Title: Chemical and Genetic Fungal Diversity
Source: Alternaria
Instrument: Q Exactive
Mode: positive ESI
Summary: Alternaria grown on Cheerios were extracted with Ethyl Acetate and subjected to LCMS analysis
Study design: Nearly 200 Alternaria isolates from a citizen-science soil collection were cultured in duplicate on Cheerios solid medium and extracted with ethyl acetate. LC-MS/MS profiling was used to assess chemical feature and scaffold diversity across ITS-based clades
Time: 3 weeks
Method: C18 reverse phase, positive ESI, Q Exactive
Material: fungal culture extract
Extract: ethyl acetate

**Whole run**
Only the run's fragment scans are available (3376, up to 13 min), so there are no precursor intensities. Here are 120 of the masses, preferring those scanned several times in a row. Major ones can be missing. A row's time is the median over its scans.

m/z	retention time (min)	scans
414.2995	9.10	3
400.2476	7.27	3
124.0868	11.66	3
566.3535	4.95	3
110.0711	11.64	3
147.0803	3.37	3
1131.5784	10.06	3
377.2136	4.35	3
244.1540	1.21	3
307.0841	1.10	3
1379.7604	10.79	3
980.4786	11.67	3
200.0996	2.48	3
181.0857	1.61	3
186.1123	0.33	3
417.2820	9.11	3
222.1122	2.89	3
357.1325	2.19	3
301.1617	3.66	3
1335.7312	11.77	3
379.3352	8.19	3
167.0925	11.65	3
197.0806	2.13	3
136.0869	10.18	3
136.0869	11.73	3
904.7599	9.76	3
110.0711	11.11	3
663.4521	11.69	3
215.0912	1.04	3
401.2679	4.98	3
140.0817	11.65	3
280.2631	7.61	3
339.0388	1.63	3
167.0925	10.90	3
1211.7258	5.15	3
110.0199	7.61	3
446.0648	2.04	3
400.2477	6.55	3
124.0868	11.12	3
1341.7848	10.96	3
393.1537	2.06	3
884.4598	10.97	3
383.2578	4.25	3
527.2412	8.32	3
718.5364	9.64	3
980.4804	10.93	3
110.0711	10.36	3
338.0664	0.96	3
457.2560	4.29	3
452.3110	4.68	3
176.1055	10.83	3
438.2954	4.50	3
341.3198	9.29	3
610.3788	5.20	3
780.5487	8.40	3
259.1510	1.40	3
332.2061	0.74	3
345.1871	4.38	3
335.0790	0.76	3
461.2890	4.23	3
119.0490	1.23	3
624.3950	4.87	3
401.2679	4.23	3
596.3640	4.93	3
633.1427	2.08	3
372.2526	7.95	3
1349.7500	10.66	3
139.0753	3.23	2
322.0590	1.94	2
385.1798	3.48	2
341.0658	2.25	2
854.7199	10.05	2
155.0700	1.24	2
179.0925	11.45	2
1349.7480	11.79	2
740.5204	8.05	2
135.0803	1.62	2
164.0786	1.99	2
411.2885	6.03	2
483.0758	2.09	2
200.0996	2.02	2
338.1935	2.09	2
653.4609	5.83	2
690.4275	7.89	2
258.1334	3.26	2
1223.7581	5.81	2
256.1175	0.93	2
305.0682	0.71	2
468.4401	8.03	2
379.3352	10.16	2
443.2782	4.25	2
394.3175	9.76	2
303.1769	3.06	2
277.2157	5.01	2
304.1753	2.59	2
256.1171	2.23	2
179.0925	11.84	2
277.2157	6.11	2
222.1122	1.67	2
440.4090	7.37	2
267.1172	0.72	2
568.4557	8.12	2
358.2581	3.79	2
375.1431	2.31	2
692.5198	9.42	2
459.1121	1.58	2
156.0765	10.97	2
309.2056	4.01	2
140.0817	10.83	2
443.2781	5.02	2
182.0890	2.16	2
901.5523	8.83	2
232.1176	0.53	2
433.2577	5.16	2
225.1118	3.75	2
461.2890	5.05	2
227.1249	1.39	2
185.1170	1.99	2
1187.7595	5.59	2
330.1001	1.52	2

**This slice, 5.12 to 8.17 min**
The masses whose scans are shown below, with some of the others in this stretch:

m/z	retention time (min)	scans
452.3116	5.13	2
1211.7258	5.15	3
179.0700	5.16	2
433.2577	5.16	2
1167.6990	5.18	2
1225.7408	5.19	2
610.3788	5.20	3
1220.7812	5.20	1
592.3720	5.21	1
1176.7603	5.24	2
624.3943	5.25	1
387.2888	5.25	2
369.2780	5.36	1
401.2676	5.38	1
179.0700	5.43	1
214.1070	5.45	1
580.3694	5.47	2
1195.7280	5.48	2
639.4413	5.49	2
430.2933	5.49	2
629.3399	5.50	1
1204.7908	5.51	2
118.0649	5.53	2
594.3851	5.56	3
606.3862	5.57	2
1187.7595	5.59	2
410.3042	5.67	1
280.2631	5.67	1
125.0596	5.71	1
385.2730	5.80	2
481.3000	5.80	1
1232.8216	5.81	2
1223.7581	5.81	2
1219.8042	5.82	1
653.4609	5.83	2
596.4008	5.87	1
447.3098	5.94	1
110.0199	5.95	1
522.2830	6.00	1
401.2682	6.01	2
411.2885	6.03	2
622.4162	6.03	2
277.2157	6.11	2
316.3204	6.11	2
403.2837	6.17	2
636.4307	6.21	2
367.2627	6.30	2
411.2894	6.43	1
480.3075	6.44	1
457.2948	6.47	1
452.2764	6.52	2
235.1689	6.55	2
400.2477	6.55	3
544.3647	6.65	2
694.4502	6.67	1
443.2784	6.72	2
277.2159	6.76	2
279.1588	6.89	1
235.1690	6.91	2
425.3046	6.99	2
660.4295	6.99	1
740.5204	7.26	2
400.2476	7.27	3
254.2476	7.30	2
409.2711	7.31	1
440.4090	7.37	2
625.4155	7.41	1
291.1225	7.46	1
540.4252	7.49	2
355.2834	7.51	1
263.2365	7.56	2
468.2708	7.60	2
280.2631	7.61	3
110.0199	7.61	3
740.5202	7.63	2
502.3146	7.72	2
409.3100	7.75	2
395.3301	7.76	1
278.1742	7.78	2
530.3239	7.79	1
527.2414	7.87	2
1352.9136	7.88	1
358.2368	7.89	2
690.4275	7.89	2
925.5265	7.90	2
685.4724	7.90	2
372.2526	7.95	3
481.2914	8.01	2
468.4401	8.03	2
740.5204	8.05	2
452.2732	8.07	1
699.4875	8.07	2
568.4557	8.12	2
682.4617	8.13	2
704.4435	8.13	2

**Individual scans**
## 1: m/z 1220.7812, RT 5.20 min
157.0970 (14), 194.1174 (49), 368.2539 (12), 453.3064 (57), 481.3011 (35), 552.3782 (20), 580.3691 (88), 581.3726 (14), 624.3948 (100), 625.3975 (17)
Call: Small ions: 157.0970 C7H13N2O2+.

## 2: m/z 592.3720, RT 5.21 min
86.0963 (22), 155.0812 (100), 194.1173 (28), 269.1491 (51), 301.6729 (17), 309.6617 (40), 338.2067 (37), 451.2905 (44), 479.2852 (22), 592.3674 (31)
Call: C30H50N5O7+; most likely C30H49N5O7 as [M+H]+. No structure assigned.
Assigned peaks:
592.3674 precursor
479.2852 C24H39N4O6+ (C6H11NO lost)
451.2905 C23H39N4O5+ (C7H11NO2 lost)
338.2067 C17H28N3O4+
269.1491 C13H21N2O4+
194.1173 C11H16NO2+
155.0812 C7H11N2O2+
86.0963 C5H12N+

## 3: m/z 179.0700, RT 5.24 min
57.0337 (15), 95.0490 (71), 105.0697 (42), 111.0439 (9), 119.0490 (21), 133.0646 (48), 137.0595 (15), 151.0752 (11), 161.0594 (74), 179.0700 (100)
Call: C10H11O3+; most likely C10H10O3 as [M+H]+. No structure assigned.
Assigned peaks:
179.0700 precursor
161.0594 C10H9O2+ (H2O lost)
151.0752 C9H11O2+ (CO lost)
137.0595 C8H9O2+ (C2H2O lost)
133.0646 C9H9O+ (CH2O2 lost)
119.0490 C8H7O+ (C2H4O2 lost)
111.0439 C6H7O2+ (C4H4O lost)
105.0697 C8H9+ (C2H2O3 lost)
95.0490 C6H7O+ (C4H4O2 lost)
57.0337 C3H5O+ (C7H6O2 lost)

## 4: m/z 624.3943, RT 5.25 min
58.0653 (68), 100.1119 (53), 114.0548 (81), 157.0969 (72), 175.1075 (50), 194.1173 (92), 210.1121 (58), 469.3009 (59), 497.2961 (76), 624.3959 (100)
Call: C31H54N5O8+; most likely C31H53N5O8 as [M+H]+. No structure assigned. Class: Peptidomimetics.
Assigned peaks:
624.3959 precursor
497.2961 C24H41N4O7+ (C7H13NO lost)
469.3009 C23H41N4O6+ (C8H13NO2 lost)
210.1121 C11H16NO3+
194.1173 C11H16NO2+
175.1075 C7H15N2O3+
157.0969 C7H13N2O2+
114.0548 C5H8NO2+
100.1119 C6H14N+
58.0653 C3H8N+

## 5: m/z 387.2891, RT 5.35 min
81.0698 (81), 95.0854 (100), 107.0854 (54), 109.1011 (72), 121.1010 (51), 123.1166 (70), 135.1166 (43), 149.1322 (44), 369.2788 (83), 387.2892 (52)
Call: The ion is C25H39O3+. Class: Prenol lipids.
Assigned peaks:
387.2892 precursor
369.2788 C25H37O2+ (H2O lost)
149.1322 C11H17+
135.1166 C10H15+
123.1166 C9H15+
121.1010 C9H13+
109.1011 C8H13+
107.0854 C8H11+
95.0854 C7H11+
81.0698 C6H9+

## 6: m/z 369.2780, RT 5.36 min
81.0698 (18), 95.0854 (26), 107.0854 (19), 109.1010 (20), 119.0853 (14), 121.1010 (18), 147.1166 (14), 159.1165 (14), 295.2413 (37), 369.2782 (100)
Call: The ion is C25H37O2+.
Assigned peaks:
369.2782 precursor
295.2413 C22H31+ (C3H6O2 lost)
159.1165 C12H15+
147.1166 C11H15+
121.1010 C9H13+
119.0853 C9H11+
109.1010 C8H13+
107.0854 C8H11+
95.0854 C7H11+
81.0698 C6H9+

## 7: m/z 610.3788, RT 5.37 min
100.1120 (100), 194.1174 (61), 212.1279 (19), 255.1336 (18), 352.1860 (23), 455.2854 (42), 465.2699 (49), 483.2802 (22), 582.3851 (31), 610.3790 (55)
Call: C30H52N5O8+; most likely C30H51N5O8 as [M+H]+. No structure assigned. Class: Peptidomimetics.
Assigned peaks:
610.3790 precursor
582.3851 C29H52N5O7+ (CO lost)
483.2802 C23H39N4O7+ (C7H13NO lost)
465.2699 C23H37N4O6+ (C7H15NO2 lost)
455.2854 C22H39N4O6+ (C8H13NO2 lost)
352.1860 C17H26N3O5+
255.1336 C12H19N2O4+
212.1279 C11H18NO3+
194.1174 C11H16NO2+
100.1120 C6H14N+

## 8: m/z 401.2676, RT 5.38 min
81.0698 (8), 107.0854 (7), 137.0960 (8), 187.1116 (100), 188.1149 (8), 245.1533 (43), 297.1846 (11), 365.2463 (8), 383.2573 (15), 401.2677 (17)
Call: The ion is C25H37O4+.
Assigned peaks:
401.2677 precursor
383.2573 C25H35O3+ (H2O lost)
365.2463 C25H33O2+ (2 H2O lost)
297.1846 C20H25O2+ (C5H12O2 lost)
245.1533 C16H21O2+ (C9H16O2 lost)
187.1116 C13H15O+
137.0960 C9H13O+
107.0854 C8H11+
81.0698 C6H9+

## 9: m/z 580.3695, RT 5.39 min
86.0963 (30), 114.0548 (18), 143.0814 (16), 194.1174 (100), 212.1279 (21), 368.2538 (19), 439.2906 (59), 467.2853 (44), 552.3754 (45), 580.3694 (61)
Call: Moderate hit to destruxin B2, O1C(=O)CCNC(=O)C(C)N(C)C(=O)C(C(C)C)N(C)C(=O)C(C(C)C)NC(=O)C2CCCN2C(=O)C1CC(C)C; C29H49N5O7 as [M+H]+. The formula is firmer than the structure. Class: Organic acids and derivatives / Peptidomimetics.
Assigned peaks:
580.3694 precursor
467.2853 C23H39N4O6+ (C6H11NO lost)
439.2906 C22H39N4O5+ (C7H11NO2 lost)
368.2538 C19H34N3O4+
212.1279 C11H18NO3+
194.1174 C11H16NO2+
114.0548 C5H8NO2+
86.0963 C5H12N+

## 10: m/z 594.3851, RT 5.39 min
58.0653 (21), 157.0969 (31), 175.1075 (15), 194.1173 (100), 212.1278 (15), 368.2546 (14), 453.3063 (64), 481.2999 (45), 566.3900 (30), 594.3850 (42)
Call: The ion is C30H52N5O7+. Class: Peptidomimetics.
Assigned peaks:
594.3850 precursor
566.3900 C29H52N5O6+ (CO lost)
481.2999 C24H41N4O6+ (C6H11NO lost)
453.3063 C23H41N4O5+ (C7H11NO2 lost)
368.2546 C19H34N3O4+
212.1278 C11H18NO3+
194.1173 C11H16NO2+
175.1075 C7H15N2O3+
157.0969 C7H13N2O2+
58.0653 C3H8N+

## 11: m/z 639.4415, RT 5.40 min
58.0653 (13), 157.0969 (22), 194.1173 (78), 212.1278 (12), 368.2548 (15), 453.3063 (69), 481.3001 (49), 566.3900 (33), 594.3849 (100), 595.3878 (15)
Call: Best ion formula, uncertain: C32H59N6O7+.
Assigned peaks:
594.3849 C30H52N5O7+ (C2H7N lost)
566.3900 C29H52N5O6+ (C3H7NO lost)
481.3001 C24H41N4O6+ (C8H18N2O lost)
453.3063 C23H41N4O5+ (C9H18N2O2 lost)
368.2548 C19H34N3O4+
212.1278 C11H18NO3+
194.1173 C11H16NO2+
157.0969 C7H13N2O2+
58.0653 C3H8N+

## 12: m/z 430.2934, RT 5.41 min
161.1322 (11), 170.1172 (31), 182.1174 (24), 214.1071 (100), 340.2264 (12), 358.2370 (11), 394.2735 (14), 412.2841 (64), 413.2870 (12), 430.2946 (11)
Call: Level 2: C26H39NO4 | [M+H]+ | CCC(C)c1c(O)c(C(=O)C2C3C(C)CC(C)CC3C=CC2C2(C)OC2C)c(O)n1C.
Assigned peaks:
430.2946 precursor
412.2841 C26H38NO3+ (H2O lost)
394.2735 C26H36NO2+ (2 H2O lost)
358.2370 C22H32NO3+ (C4H8O lost)
340.2264 C22H30NO2+ (C4H10O2 lost)
214.1071 C10H16NO4+
182.1174 C10H16NO2+
170.1172 C9H16NO2+
161.1322 C12H17+

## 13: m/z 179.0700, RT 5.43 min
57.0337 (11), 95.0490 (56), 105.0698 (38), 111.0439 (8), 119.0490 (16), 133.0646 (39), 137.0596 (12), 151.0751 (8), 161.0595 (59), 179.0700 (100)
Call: C10H11O3+; most likely C10H10O3 as [M+H]+. No structure assigned.
Assigned peaks:
179.0700 precursor
161.0595 C10H9O2+ (H2O lost)
151.0751 C9H11O2+ (CO lost)
137.0596 C8H9O2+ (C2H2O lost)
133.0646 C9H9O+ (CH2O2 lost)
119.0490 C8H7O+ (C2H4O2 lost)
111.0439 C6H7O2+ (C4H4O lost)
105.0698 C8H9+ (C2H2O3 lost)
95.0490 C6H7O+ (C4H4O2 lost)
57.0337 C3H5O+ (C7H6O2 lost)

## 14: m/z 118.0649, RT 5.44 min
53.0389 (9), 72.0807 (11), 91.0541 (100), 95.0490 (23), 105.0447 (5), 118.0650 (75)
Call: The ion is C8H8N+.
Assigned peaks:
118.0650 precursor
91.0541 C7H7+ (HCN lost)
53.0389 C4H5+ (C4H3N lost)

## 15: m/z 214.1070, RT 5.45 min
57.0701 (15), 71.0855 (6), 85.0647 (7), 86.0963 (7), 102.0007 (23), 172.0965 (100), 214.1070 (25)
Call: The ion is C10H16NO4+.
Assigned peaks:
214.1070 precursor
172.0965 C8H14NO3+ (C2H2O lost)
86.0963 C5H12N+ (C5H4O4 lost)
85.0647 C5H9O+ (C5H7NO3 lost)
71.0855 C5H11+ (C5H5NO4 lost)
57.0701 C4H9+ (C6H7NO4 lost)

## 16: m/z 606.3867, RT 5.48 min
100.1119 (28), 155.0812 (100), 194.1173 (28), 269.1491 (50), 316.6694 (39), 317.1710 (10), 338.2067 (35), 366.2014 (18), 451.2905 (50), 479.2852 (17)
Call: C31H52N5O7+; most likely C31H51N5O7 as [M+H]+. No structure assigned. Class: Peptidomimetics.
Assigned peaks:
479.2852 C24H39N4O6+ (C7H13NO lost)
451.2905 C23H39N4O5+ (C8H13NO2 lost)
366.2014 C18H28N3O5+
338.2067 C17H28N3O4+
317.1710 C14H25N2O6+
269.1491 C13H21N2O4+
194.1173 C11H16NO2+
155.0812 C7H11N2O2+
100.1119 C6H14N+

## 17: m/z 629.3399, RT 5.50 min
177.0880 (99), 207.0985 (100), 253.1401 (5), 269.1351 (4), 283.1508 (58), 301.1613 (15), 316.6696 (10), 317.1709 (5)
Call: Tentative formulas, best first: C32H50N2NaO9+ 0.09.

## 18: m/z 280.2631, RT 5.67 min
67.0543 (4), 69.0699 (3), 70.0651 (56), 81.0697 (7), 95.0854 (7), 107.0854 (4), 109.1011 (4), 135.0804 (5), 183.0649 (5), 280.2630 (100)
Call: The ion is C18H34NO+.
Assigned peaks:
280.2630 precursor
135.0804 C9H11O+
109.1011 C8H13+ (C10H21NO lost)
107.0854 C8H11+ (C10H23NO lost)
95.0854 C7H11+ (C11H23NO lost)
81.0697 C6H9+ (C12H25NO lost)
70.0651 C4H8N+
69.0699 C5H9+
67.0543 C5H7+

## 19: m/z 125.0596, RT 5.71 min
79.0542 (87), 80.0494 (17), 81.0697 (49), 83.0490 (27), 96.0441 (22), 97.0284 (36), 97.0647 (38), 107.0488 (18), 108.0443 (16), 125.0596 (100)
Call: C7H9O2+; most likely C7H8O2 as [M+H]+. No structure assigned.
Assigned peaks:
125.0596 precursor
107.0488 C7H7O+ (H2O lost)
97.0647 C6H9O+ (CO lost)
97.0284 C5H5O2+ (C2H4 lost)
83.0490 C5H7O+ (C2H2O lost)
81.0697 C6H9+ (CO2 lost)
79.0542 C6H7+ (CH2O2 lost)

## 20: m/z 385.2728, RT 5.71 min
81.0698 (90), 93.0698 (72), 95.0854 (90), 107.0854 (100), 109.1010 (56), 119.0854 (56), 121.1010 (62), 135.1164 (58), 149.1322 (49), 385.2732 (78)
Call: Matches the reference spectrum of terpestacin. Formula C25H38O4, ion [M+H-H2O]+, structure CC1=CCC2(C)C(=O)C(O)=C(C(C)CO)C2CC=C(C)C(O)CCC(C)=CCC1. Belongs to Organooxygen compounds.
Assigned peaks:
385.2732 precursor
149.1322 C11H17+
135.1164 C10H15+
121.1010 C9H13+
119.0854 C9H11+
109.1010 C8H13+
107.0854 C8H11+
95.0854 C7H11+
93.0698 C7H9+
81.0698 C6H9+

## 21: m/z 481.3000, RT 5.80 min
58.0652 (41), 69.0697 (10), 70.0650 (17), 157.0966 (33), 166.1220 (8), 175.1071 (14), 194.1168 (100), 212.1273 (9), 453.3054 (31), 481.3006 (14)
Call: C24H41N4O6+; most likely C24H40N4O6 as [M+H]+. No structure assigned. Class: Peptidomimetics.
Assigned peaks:
481.3006 precursor
453.3054 C23H41N4O5+ (CO lost)
212.1273 C11H18NO3+
194.1168 C11H16NO2+
175.1071 C7H15N2O3+
166.1220 C10H16NO+
157.0966 C7H13N2O2+
70.0650 C4H8N+
69.0697 C5H9+
58.0652 C3H8N+

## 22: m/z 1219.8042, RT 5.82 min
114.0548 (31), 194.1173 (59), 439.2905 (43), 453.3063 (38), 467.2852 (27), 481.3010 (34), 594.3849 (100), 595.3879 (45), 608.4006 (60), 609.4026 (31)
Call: Small ions: 114.0548 C5H8NO2+.

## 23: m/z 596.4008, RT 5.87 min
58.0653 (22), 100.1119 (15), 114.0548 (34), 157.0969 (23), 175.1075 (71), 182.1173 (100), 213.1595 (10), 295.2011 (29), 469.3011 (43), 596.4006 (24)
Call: The ion is C30H54N5O7+. Class: Peptidomimetics.
Assigned peaks:
596.4006 precursor
469.3011 C23H41N4O6+ (C7H13NO lost)
295.2011 C16H27N2O3+
213.1595 C11H21N2O2+
182.1173 C10H16NO2+
175.1075 C7H15N2O3+
157.0969 C7H13N2O2+
114.0548 C5H8NO2+
100.1119 C6H14N+
58.0653 C3H8N+

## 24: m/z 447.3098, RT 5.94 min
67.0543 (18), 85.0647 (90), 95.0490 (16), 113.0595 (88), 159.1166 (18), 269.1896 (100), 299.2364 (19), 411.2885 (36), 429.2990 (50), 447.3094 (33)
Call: The ion is C27H43O5+. Class: Steroids and steroid derivatives.
Assigned peaks:
447.3094 precursor
429.2990 C27H41O4+ (H2O lost)
411.2885 C27H39O3+ (2 H2O lost)
299.2364 C21H31O+ (C6H12O4 lost)
269.1896 C19H25O+ (C8H18O4 lost)
159.1166 C12H15+
113.0595 C6H9O2+
95.0490 C6H7O+
85.0647 C5H9O+
67.0543 C5H7+

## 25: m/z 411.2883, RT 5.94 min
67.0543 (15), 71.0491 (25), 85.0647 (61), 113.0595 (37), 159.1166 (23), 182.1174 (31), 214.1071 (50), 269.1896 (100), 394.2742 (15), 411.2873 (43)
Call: The ion is C27H39O3+. Class: Steroids and steroid derivatives.
Assigned peaks:
411.2873 precursor
269.1896 C19H25O+ (C8H14O2 lost)
159.1166 C12H15+
113.0595 C6H9O2+
85.0647 C5H9O+
71.0491 C4H7O+
67.0543 C5H7+

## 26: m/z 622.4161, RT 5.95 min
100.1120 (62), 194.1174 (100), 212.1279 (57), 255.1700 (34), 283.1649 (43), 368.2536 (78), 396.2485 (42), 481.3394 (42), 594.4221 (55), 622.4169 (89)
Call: C32H56N5O7+; most likely C32H55N5O7 as [M+H]+. No structure assigned. Class: Peptidomimetics.
Assigned peaks:
622.4169 precursor
594.4221 C31H56N5O6+ (CO lost)
396.2485 C20H34N3O5+
368.2536 C19H34N3O4+
283.1649 C14H23N2O4+
255.1700 C13H23N2O3+
212.1279 C11H18NO3+
194.1174 C11H16NO2+
100.1120 C6H14N+

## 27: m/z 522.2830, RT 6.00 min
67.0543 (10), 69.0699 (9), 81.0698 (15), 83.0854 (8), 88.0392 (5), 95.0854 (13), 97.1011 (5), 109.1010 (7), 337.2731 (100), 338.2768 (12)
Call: The ion is C24H45NO9P+. Class: Glycerophospholipids.
Assigned peaks:
337.2731 C21H37O3+ (C3H8NO6P lost)
109.1010 C8H13+
97.1011 C7H13+
95.0854 C7H11+
88.0392 C3H6NO2+
83.0854 C6H11+
81.0698 C6H9+
69.0699 C5H9+
67.0543 C5H7+

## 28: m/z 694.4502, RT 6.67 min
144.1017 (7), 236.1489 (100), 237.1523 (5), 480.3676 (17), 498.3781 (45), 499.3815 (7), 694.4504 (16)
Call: Tentative formulas, best first: C38H64NO10+ 0.56. Assuming C38H64NO10+: assigned ions: 498.3781 C28H52NO6+, 480.3676 C28H50NO5+, 236.1489 C10H22NO5+, 144.1017 C7H14NO2+.

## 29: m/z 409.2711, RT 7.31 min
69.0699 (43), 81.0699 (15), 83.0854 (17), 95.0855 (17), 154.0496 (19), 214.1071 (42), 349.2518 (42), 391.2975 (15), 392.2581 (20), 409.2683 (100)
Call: The ion is C25H38NaO3+. Class: Prenol lipids. Another ion of the same compound would help confirm this.
Assigned peaks:
409.2683 precursor
349.2518 C25H33O+
95.0855 C7H11+
83.0854 C6H11+
81.0699 C6H9+
69.0699 C5H9+

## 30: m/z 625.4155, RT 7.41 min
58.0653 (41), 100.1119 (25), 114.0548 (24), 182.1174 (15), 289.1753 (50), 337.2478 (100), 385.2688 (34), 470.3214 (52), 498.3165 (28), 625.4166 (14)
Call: C32H57N4O8+; most likely C32H56N4O8 as [M+H]+. No structure assigned. Class: Peptidomimetics.
Assigned peaks:
625.4166 precursor
498.3165 C25H44N3O7+ (C7H13NO lost)
470.3214 C24H44N3O6+ (C8H13NO2 lost)
385.2688 C20H37N2O5+
337.2478 C19H33N2O3+
289.1753 C13H25N2O5+
182.1174 C10H16NO2+
114.0548 C5H8NO2+
100.1119 C6H14N+
58.0653 C3H8N+

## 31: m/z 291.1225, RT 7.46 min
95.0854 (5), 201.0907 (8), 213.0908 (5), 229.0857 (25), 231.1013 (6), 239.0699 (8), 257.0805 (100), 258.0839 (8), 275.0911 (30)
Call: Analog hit: (R)Semivioxanthin | COc1cc(O)c2c(O)c3c(cc2c1)CC(C)OC3=O | [M+H]+ | delta +16.0313 | +CH4. Ion C16H19O5+, neutral C16H18O5. Treat the relationship as a lead only.
Assigned peaks:
275.0911 C15H15O5+ (CH4 lost)
257.0805 C15H13O4+
239.0699 C15H11O3+
229.0857 C14H13O3+ (C2H6O2 lost)
213.0908 C14H13O2+ (C2H6O3 lost)
201.0907 C13H13O2+ (C3H6O3 lost)

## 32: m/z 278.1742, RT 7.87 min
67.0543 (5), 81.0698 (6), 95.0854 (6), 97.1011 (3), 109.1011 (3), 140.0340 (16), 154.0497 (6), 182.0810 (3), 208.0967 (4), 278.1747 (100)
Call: C16H24NO3+; most likely C16H23NO3 as [M+H]+. No structure assigned.
Possible structures for C16H23NO3 [M+H]+ (probability):
Cordypyridone B, C=CC1(C)CC(C)CC(C)C1c1c(O)ccn(O)c1=O (33%)
CC1CC(C)C2c3c(ccn(O)c3=O)OC(C)C2(C)C1 (16%)
C=CCC1CC(C)CC(C)C1c1c(O)ccn(O)c1=O (12%)
Hypocrellutin A, CC1CC(C)C2c3c(ccn(O)c3=O)OC(C)(C1)C2C (10%)
none of these (29%)
Assigned peaks:
278.1747 precursor
208.0967 C11H14NO3+ (C5H10 lost)
182.0810 C9H12NO3+ (C7H12 lost)
154.0497 C7H8NO3+ (C9H16 lost)
140.0340 C6H6NO3+ (C10H18 lost)
109.1011 C8H13+ (C8H11NO3 lost)
97.1011 C7H13+ (C9H11NO3 lost)
95.0854 C7H11+ (C9H13NO3 lost)
81.0698 C6H9+ (C10H15NO3 lost)
67.0543 C5H7+

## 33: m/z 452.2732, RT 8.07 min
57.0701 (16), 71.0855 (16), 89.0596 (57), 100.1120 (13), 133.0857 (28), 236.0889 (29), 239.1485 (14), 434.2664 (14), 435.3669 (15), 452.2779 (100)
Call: Small ions: 133.0857 C6H13O3+, 100.1120 C6H14N+, 89.0596 C4H9O2+, 71.0855 C5H11+, 57.0701 C4H9+. Often a marker: 133.0857 (polyethylene glycol unit), 89.0596 (polyethylene glycol unit); isomers are possible.

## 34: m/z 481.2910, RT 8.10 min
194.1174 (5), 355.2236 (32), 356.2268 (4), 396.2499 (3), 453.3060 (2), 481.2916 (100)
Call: C28H42NaO5+; most likely C28H42O5 as [M+Na]+. No structure assigned. This scan alone may not settle the call.
Assigned peaks:
481.2916 precursor
355.2236 C21H32NaO3+ (C7H10O2 lost)

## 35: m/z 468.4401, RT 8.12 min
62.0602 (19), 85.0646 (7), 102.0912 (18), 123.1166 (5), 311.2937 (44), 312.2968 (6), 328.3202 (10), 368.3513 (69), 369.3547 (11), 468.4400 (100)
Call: [M+H]+ of C29H57NO3; probably CCCCCCCCCCCCCCCCCC(=O)OCCN1C(C)(C)CC(O)CC1(C)C or a near isomer. Class: Fatty Acyls.
Assigned peaks:
468.4400 precursor
368.3513 C23H46NO2+ (C6H12O lost)
328.3202 C20H42NO2+ (C9H16O lost)
311.2937 C20H39O2+ (C9H19NO lost)
123.1166 C9H15+
102.0912 C5H12NO+
85.0646 C5H9O+
62.0602 C2H8NO+

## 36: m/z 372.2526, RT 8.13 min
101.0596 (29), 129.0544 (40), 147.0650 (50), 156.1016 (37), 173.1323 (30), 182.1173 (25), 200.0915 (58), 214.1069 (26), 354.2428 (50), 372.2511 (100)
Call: C23H34NO3+; most likely C23H33NO3 as [M+H]+. No structure assigned. This scan alone may not settle the call.
Assigned peaks:
372.2511 precursor
354.2428 C23H32NO2+ (H2O lost)
182.1173 C10H16NO2+ (C13H18O lost)
173.1323 C13H17+ (C10H17NO3 lost)
156.1016 C8H14NO2+
129.0544 C6H9O3+
101.0596 C5H9O2+

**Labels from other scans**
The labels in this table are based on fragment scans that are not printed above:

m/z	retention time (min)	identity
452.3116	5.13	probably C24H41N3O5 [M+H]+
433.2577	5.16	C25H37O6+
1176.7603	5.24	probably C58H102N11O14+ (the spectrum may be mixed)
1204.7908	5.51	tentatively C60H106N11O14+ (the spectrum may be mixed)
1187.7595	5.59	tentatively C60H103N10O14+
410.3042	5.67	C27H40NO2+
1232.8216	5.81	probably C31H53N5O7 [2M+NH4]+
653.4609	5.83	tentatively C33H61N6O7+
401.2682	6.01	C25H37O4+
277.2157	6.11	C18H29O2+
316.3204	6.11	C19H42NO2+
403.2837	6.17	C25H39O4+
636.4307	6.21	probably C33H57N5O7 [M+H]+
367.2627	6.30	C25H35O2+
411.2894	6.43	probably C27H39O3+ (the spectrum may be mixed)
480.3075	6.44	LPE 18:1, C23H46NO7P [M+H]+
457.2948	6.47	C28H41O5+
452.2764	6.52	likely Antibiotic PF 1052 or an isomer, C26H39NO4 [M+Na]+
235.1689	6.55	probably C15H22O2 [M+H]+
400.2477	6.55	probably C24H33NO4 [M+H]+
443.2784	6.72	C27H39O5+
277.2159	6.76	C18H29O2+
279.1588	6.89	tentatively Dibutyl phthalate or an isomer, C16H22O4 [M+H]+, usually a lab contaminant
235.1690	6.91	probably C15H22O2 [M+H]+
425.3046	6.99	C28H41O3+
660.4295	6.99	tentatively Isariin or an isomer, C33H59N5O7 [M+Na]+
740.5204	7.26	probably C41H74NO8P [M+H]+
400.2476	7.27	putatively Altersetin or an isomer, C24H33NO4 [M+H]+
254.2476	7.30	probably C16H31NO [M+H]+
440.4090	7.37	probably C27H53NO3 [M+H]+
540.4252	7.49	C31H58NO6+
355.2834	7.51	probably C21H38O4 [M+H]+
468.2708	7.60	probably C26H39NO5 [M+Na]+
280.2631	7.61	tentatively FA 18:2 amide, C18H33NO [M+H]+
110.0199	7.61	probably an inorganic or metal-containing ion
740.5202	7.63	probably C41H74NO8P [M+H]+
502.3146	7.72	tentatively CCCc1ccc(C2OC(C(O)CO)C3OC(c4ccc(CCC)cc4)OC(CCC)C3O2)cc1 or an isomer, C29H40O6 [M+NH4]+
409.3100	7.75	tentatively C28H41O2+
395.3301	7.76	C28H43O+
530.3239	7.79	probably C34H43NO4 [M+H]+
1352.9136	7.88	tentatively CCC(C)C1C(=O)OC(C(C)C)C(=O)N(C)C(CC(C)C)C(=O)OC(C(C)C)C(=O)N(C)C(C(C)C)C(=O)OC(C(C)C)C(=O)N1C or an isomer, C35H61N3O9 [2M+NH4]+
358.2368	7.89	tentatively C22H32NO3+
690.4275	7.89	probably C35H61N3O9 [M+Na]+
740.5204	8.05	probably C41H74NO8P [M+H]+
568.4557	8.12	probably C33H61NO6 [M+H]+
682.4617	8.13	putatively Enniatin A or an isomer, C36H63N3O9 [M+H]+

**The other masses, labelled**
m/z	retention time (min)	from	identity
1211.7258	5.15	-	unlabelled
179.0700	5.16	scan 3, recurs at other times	probably C10H10O3 [M+H]+ (perhaps background, or a peak's tail)
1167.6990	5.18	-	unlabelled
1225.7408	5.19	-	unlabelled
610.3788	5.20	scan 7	probably C30H51N5O8 [M+H]+
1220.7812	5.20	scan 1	unlabelled
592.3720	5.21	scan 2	probably C30H49N5O7 [M+H]+
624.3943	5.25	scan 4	probably C31H53N5O8 [M+H]+
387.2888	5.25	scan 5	C25H39O3+
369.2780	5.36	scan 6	C25H37O2+
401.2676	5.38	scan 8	C25H37O4+
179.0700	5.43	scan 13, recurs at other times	probably C10H10O3 [M+H]+ (perhaps background, or a peak's tail)
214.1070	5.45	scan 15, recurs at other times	C10H16NO4+ (perhaps background, or a peak's tail)
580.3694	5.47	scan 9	tentatively destruxin B2 or an isomer, C29H49N5O7 [M+H]+
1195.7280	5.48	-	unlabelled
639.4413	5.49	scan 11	tentatively C32H59N6O7+
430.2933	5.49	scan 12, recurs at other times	putatively CCC(C)c1c(O)c(C(=O)C2C3C(C)CC(C)CC3C=CC2C2(C)OC2C)c(O)n1C, C26H39NO4 [M+H]+ (perhaps background, or a peak's tail)
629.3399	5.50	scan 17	unlabelled
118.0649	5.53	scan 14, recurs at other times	C8H8N+ (perhaps background, or a peak's tail)
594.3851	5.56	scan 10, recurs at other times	C30H52N5O7+ (perhaps background, or a peak's tail)
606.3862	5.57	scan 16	probably C31H51N5O7 [M+H]+
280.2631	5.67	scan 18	C18H34NO+
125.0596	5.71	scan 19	probably C7H8O2 [M+H]+
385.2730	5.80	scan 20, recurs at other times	putatively terpestacin, C25H38O4 [M+H-H2O]+ (perhaps background, or a peak's tail)
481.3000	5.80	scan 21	probably C24H40N4O6 [M+H]+
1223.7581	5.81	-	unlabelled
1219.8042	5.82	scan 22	unlabelled
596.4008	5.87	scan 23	C30H54N5O7+
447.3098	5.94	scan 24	C27H43O5+
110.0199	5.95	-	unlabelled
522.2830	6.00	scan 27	C24H45NO9P+
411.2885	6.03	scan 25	C27H39O3+
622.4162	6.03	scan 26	probably C32H55N5O7 [M+H]+
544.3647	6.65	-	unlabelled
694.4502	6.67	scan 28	unlabelled
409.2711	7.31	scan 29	probably C25H38NaO3+
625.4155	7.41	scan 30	probably C32H56N4O8 [M+H]+
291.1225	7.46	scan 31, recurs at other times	probably C16H18O5 [M+H]+ (perhaps background, or a peak's tail)
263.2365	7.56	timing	probably [M+H-NH3]+ of the molecule that gives 280.2631 (tentatively FA 18:2 amide)
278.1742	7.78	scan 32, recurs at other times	probably C16H23NO3 [M+H]+ (perhaps background, or a peak's tail)
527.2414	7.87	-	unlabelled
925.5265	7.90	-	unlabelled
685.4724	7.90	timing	probably [M+NH4]+ of the molecule that gives 1352.9136 (C35H61N3O9)
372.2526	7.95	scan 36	probably C23H33NO3 [M+H]+
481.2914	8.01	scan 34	probably C28H42O5 [M+Na]+
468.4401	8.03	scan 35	likely CCCCCCCCCCCCCCCCCC(=O)OCCN1C(C)(C)CC(O)CC1(C)C or an isomer, C29H57NO3 [M+H]+, usually a lab contaminant
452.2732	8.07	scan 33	unlabelled
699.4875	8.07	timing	probably [M+NH4]+ of the molecule that gives 682.4617 (putatively Enniatin A or an isomer)
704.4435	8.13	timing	probably [M+Na]+ of the molecule that gives 682.4617 (putatively Enniatin A or an isomer)

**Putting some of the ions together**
- At 7.61 min, 2 masses probably come from one molecule, tentatively FA 18:2 amide (C18H33NO): 280.2631 [M+H]+ and 263.2365 [M+H-NH3]+.
- At 7.88 min, 2 masses probably come from one molecule, tentatively CCC(C)C1C(=O)OC(C(C)C)C(=O)N(C)C(CC(C)C)C(=O)OC(C(C)C)C(=O)N(C)C(C(C)C)C(=O)OC(C(C)C)C(=O)N1C or an isomer (C35H61N3O9): 1352.9136 [2M+NH4]+ and 685.4724 [M+NH4]+.
- At 8.13 min, 3 masses probably come from one molecule, putatively Enniatin A or an isomer (C36H63N3O9): 682.4617 [M+H]+, 704.4435 [M+Na]+ and 699.4875 [M+NH4]+.